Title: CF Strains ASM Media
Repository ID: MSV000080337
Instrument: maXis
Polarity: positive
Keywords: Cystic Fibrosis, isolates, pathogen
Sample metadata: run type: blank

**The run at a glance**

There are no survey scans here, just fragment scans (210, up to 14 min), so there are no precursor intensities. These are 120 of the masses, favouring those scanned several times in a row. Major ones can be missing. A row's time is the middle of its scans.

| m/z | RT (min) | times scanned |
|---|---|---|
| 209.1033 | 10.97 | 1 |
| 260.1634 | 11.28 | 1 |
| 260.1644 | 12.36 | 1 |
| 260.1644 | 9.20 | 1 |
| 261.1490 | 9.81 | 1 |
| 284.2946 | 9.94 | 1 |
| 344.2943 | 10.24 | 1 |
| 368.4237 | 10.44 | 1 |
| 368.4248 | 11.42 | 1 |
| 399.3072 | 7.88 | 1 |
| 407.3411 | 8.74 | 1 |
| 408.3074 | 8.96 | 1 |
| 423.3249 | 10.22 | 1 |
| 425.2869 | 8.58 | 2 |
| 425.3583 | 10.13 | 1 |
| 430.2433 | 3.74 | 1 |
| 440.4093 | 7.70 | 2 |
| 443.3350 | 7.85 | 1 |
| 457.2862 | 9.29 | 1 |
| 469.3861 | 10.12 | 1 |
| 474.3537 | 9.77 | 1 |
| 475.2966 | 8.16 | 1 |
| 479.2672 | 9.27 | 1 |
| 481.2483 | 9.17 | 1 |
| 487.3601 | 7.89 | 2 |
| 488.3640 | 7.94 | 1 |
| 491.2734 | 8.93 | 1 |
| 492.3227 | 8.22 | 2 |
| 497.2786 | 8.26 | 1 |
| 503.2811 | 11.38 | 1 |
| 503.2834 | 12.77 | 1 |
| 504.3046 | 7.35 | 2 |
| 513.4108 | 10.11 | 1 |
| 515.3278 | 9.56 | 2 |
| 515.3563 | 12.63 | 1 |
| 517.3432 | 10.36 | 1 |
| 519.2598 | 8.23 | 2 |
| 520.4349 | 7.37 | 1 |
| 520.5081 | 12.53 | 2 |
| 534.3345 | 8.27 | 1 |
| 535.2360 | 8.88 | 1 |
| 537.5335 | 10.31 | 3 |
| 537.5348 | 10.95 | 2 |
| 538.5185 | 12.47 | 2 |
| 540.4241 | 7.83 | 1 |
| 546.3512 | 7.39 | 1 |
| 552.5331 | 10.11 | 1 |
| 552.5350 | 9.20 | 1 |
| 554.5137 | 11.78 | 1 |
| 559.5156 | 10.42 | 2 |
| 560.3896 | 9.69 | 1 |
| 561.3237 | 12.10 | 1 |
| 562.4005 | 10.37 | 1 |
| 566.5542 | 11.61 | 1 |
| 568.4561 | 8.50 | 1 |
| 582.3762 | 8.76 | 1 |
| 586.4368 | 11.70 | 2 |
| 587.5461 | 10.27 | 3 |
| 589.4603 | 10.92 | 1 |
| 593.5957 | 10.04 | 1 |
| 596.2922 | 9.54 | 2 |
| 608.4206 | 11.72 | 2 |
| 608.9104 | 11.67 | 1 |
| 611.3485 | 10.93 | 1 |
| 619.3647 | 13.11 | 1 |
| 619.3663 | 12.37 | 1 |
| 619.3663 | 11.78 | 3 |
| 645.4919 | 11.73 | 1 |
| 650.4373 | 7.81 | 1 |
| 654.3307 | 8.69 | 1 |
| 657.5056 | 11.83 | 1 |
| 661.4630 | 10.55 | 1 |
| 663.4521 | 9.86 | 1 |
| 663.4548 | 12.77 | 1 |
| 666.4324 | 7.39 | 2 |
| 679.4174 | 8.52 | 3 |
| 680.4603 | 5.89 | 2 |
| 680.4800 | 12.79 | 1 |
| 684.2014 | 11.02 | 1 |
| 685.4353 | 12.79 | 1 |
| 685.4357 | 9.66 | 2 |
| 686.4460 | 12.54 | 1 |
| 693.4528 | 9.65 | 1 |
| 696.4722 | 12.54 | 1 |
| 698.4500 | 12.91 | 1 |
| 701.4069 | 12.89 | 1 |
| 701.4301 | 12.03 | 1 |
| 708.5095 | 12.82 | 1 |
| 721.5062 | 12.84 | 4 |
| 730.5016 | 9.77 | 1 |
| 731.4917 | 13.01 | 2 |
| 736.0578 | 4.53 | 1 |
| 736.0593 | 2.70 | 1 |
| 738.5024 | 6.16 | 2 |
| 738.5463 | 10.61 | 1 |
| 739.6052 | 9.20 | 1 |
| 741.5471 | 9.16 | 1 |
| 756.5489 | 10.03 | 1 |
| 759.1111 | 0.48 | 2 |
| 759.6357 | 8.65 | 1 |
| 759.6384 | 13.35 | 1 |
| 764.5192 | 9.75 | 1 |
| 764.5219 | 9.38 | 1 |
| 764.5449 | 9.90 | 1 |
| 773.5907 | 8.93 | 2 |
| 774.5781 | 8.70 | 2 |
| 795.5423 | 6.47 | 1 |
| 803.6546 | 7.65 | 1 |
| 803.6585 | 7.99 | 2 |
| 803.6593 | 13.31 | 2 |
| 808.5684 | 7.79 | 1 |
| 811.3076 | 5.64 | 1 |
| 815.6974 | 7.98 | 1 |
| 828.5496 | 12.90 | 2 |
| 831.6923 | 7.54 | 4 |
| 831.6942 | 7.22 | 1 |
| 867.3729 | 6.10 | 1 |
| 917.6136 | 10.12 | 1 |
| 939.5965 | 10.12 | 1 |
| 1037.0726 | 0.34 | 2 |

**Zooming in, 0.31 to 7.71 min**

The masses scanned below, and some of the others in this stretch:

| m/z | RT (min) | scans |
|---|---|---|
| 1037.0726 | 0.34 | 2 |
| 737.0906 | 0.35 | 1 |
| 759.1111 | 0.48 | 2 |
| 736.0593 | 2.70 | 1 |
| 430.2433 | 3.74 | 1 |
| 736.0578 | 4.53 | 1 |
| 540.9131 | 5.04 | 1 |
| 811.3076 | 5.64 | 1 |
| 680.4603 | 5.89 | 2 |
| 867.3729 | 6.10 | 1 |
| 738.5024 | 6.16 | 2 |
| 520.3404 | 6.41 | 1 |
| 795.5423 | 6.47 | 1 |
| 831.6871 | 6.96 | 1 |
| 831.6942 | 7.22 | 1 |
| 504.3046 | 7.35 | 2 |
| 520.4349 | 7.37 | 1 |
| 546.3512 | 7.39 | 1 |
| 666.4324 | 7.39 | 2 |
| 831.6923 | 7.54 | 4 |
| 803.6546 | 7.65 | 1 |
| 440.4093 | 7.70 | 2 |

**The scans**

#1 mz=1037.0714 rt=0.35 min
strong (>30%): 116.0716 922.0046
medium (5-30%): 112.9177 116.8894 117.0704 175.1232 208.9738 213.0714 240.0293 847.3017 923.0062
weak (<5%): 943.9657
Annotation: Low-mass fragments fit 117.0704 C9H9+, 116.0716 C5H10NO2+.

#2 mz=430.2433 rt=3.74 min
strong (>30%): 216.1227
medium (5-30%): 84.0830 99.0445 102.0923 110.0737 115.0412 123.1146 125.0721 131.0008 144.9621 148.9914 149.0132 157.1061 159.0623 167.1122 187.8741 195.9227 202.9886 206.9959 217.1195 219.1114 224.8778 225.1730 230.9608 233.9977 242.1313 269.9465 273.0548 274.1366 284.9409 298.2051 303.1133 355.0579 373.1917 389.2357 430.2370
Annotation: Best ion formula, uncertain: C21H36NO8+. Some main peaks are unassigned, so the spectrum may be mixed.

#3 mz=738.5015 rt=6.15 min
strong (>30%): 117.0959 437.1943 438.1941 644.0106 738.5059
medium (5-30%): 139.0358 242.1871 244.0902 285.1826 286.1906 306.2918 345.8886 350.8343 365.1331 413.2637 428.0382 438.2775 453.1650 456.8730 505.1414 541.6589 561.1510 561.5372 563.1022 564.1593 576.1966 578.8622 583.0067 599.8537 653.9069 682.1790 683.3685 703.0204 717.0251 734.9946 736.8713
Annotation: Best ion formula, uncertain: C41H73NO8P+. A better scan would help confirm this.

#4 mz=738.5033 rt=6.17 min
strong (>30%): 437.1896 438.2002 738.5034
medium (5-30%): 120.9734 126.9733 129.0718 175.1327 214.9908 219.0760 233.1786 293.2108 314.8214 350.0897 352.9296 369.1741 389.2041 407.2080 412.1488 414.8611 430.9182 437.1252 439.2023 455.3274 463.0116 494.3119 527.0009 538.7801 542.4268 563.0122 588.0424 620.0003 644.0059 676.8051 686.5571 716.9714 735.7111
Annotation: Best ion formula, uncertain: C41H73NO8P+. A better scan would help confirm this.

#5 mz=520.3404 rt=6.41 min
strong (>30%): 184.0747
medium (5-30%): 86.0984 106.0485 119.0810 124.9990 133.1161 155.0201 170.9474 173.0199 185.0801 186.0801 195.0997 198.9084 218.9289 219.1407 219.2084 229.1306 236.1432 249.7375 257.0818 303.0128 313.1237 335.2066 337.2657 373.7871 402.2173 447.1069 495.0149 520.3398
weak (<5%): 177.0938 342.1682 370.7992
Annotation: Tentatively the lipid LPC 18:2 (C26H50NO7P, [M+H]+). Estimated probability 0.58.
Peak assignments: 520.3398 C26H51NO7P+ precursor | 236.1432 C17H18N+ | 173.0199 C3H10O6P+ | 124.9990 C2H6O4P+

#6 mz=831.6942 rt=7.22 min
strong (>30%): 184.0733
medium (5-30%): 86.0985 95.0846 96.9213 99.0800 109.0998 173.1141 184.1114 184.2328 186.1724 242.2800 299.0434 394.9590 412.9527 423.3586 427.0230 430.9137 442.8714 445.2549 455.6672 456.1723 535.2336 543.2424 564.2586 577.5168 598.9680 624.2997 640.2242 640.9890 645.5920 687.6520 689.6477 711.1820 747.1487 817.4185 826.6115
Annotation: Best ion formula, uncertain: C47H96N2O7P+.
Peak assignments: 645.5920 C39H82O4P+ | 184.1114 C13H14N+ | 184.0733 C5H15NO4P+ | 109.0998 C8H13+ | 99.0800 C6H11O+ | 95.0846 C7H11+

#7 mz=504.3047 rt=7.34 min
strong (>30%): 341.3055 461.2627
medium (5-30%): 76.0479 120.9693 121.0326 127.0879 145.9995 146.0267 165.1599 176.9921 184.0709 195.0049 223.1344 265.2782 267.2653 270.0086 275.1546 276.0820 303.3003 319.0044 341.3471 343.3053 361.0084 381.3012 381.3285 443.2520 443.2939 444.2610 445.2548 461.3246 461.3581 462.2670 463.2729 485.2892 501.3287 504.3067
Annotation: Likely the lipid LPE 18:0 (C23H48NO7P, [M+Na]+). Estimated probability 0.82.
Peak assignments: 504.3067 C23H48NNaO7P+ precursor | 461.2627 C21H43NaO7P+ (C2H5N lost) | 443.2520 C21H41NaO6P+ (C2H7NO lost) | 341.3055 C21H41O3+ | 223.1344 C13H19O3+ | 176.9921 C3H7NaO5P+ | 145.9995 C4H5NO3P+ | 120.9693 C2H2O4P+

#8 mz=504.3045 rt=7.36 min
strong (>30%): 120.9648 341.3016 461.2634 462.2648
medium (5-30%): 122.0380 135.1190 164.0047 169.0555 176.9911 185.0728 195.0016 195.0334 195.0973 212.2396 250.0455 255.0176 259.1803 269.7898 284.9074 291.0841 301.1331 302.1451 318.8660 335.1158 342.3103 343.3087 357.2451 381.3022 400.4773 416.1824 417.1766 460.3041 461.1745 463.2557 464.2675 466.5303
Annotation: Likely the lipid LPE 18:0 (C23H48NO7P, [M+Na]+).

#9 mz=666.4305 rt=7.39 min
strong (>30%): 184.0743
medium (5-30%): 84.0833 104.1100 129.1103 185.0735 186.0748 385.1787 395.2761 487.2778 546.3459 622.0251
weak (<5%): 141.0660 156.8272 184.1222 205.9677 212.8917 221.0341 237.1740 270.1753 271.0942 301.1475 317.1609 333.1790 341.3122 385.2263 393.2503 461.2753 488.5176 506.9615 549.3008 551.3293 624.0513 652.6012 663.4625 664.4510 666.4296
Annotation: C33H65NO10P+; most likely C33H64NO10P as [M+H]+. No structure assigned. A better scan would help confirm this. Estimated probability 0.78.
Peak assignments: 666.4296 C33H65NO10P+ precursor | 395.2761 C23H39O5+ | 317.1609 C15H25O7+

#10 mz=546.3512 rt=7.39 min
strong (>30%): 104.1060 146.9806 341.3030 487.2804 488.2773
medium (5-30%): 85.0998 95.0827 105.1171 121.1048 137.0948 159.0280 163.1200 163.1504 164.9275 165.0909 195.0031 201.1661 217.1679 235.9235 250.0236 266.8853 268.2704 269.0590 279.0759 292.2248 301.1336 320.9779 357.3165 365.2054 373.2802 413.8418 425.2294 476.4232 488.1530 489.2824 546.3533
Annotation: Tentatively the lipid LPC 18:0 (C26H54NO7P, [M+Na]+). Estimated probability 0.69.
Peak assignments: 546.3533 C26H54NNaO7P+ precursor | 488.2773 C22H44NNaO7P+ (C4H10 lost) | 487.2804 C23H45NaO7P+ (C3H9N lost) | 365.2054 C15H35NaO6P+ | 357.3165 C25H41O+ | 341.3030 C21H41O3+ | 195.0031 C3H9NaO6P+ | 165.0909 C10H13O2+ | 146.9806 C2H5NaO4P+ | 104.1060 C5H14NO+ | 85.0998 C6H13+

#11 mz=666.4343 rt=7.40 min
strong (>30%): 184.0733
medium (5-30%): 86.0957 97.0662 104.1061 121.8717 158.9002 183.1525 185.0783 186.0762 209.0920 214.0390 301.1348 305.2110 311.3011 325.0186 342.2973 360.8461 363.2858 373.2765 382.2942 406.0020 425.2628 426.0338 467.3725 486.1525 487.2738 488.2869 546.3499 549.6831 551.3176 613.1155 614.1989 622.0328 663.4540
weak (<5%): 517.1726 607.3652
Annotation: Best ion formula, uncertain: C33H65NO10P+. Estimated probability 0.65. Likely class: Glycerophospholipids.
Peak assignments: 607.3652 C30H56O10P+ (C3H9N lost) | 467.3725 C28H51O5+ | 382.2942 C22H40NO4+ | 305.2110 C19H29O3+ | 184.0733 C5H15NO4P+ | 104.1061 C5H14NO+ | 97.0662 C6H9O+ | 86.0957 C5H12N+

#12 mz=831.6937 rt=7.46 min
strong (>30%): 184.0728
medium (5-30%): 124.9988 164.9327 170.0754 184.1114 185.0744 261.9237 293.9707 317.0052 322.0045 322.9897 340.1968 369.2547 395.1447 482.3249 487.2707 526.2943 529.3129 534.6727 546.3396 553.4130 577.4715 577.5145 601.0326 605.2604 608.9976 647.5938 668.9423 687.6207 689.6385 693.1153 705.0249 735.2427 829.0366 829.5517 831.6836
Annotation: C47H96N2O7P+; most likely C47H95N2O7P as [M+H]+. No structure assigned. Estimated probability 0.75.
Peak assignments: 577.4715 C31H66N2O5P+ | 482.3249 C23H49NO7P+ | 184.1114 C13H14N+ | 184.0728 C5H15NO4P+

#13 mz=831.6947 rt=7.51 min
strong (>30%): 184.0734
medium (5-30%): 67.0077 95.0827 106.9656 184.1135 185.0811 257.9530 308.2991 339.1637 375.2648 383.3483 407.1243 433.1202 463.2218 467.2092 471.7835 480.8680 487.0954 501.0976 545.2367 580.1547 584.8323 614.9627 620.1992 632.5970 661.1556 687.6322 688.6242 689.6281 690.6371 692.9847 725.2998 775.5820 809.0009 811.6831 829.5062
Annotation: Best ion formula, uncertain: C47H96N2O7P+.
Peak assignments: 688.6242 C44H82NO4+ | 632.5970 C41H78NO3+ | 185.0811 C9H13O4+ | 184.1135 C13H14N+ | 184.0734 C5H15NO4P+

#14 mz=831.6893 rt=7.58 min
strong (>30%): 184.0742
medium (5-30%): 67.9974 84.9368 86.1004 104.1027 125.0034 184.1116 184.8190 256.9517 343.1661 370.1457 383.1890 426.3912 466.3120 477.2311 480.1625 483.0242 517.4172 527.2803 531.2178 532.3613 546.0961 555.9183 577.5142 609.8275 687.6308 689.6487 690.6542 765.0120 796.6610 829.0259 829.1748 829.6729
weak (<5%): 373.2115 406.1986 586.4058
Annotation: Best ion formula, uncertain: C47H96N2O7P+.
Peak assignments: 796.6610 C47H91NO6P+ (H2O + NH3 lost) | 690.6542 C41H89NO4P+ | 426.3912 C26H52NO3+ | 184.1116 C13H14N+

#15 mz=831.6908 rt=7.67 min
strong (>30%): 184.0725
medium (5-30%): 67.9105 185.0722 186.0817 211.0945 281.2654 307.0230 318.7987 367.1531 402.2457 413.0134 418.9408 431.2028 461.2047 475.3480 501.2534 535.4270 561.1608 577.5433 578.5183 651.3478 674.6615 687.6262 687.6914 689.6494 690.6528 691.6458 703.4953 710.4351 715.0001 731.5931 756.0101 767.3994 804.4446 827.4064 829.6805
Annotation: Best ion formula, uncertain: C47H96N2O7P+.
Peak assignments: 731.5931 C42H84O7P+ | 691.6458 C40H88N2O4P+ | 690.6528 C41H89NO4P+ | 674.6615 C41H89NO3P+ | 535.4270 C28H60N2O5P+ | 184.0725 C5H15NO4P+

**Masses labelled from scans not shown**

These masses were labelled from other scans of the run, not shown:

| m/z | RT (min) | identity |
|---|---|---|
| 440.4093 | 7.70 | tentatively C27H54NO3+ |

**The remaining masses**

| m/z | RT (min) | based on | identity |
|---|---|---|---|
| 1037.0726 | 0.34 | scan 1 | unknown |
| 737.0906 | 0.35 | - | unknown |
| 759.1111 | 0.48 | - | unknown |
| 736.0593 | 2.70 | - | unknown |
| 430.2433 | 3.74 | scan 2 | tentatively C21H36NO8+ (the spectrum may be mixed) |
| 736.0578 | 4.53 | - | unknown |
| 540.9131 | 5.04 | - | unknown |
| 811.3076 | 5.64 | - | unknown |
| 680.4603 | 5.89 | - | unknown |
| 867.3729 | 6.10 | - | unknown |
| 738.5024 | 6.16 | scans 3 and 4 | tentatively C41H73NO8P+ |
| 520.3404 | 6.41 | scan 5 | tentatively LPC 18:2, C26H50NO7P [M+H]+ |
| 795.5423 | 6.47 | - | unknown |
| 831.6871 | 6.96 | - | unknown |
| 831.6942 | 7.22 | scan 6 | tentatively C47H96N2O7P+ |
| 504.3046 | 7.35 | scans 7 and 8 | likely LPE 18:0, C23H48NO7P [M+Na]+ |
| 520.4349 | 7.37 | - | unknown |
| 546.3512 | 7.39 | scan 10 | tentatively LPC 18:0, C26H54NO7P [M+Na]+ |
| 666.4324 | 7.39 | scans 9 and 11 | probably C33H64NO10P [M+H]+ |
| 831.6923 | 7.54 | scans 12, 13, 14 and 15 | probably C47H95N2O7P [M+H]+ |
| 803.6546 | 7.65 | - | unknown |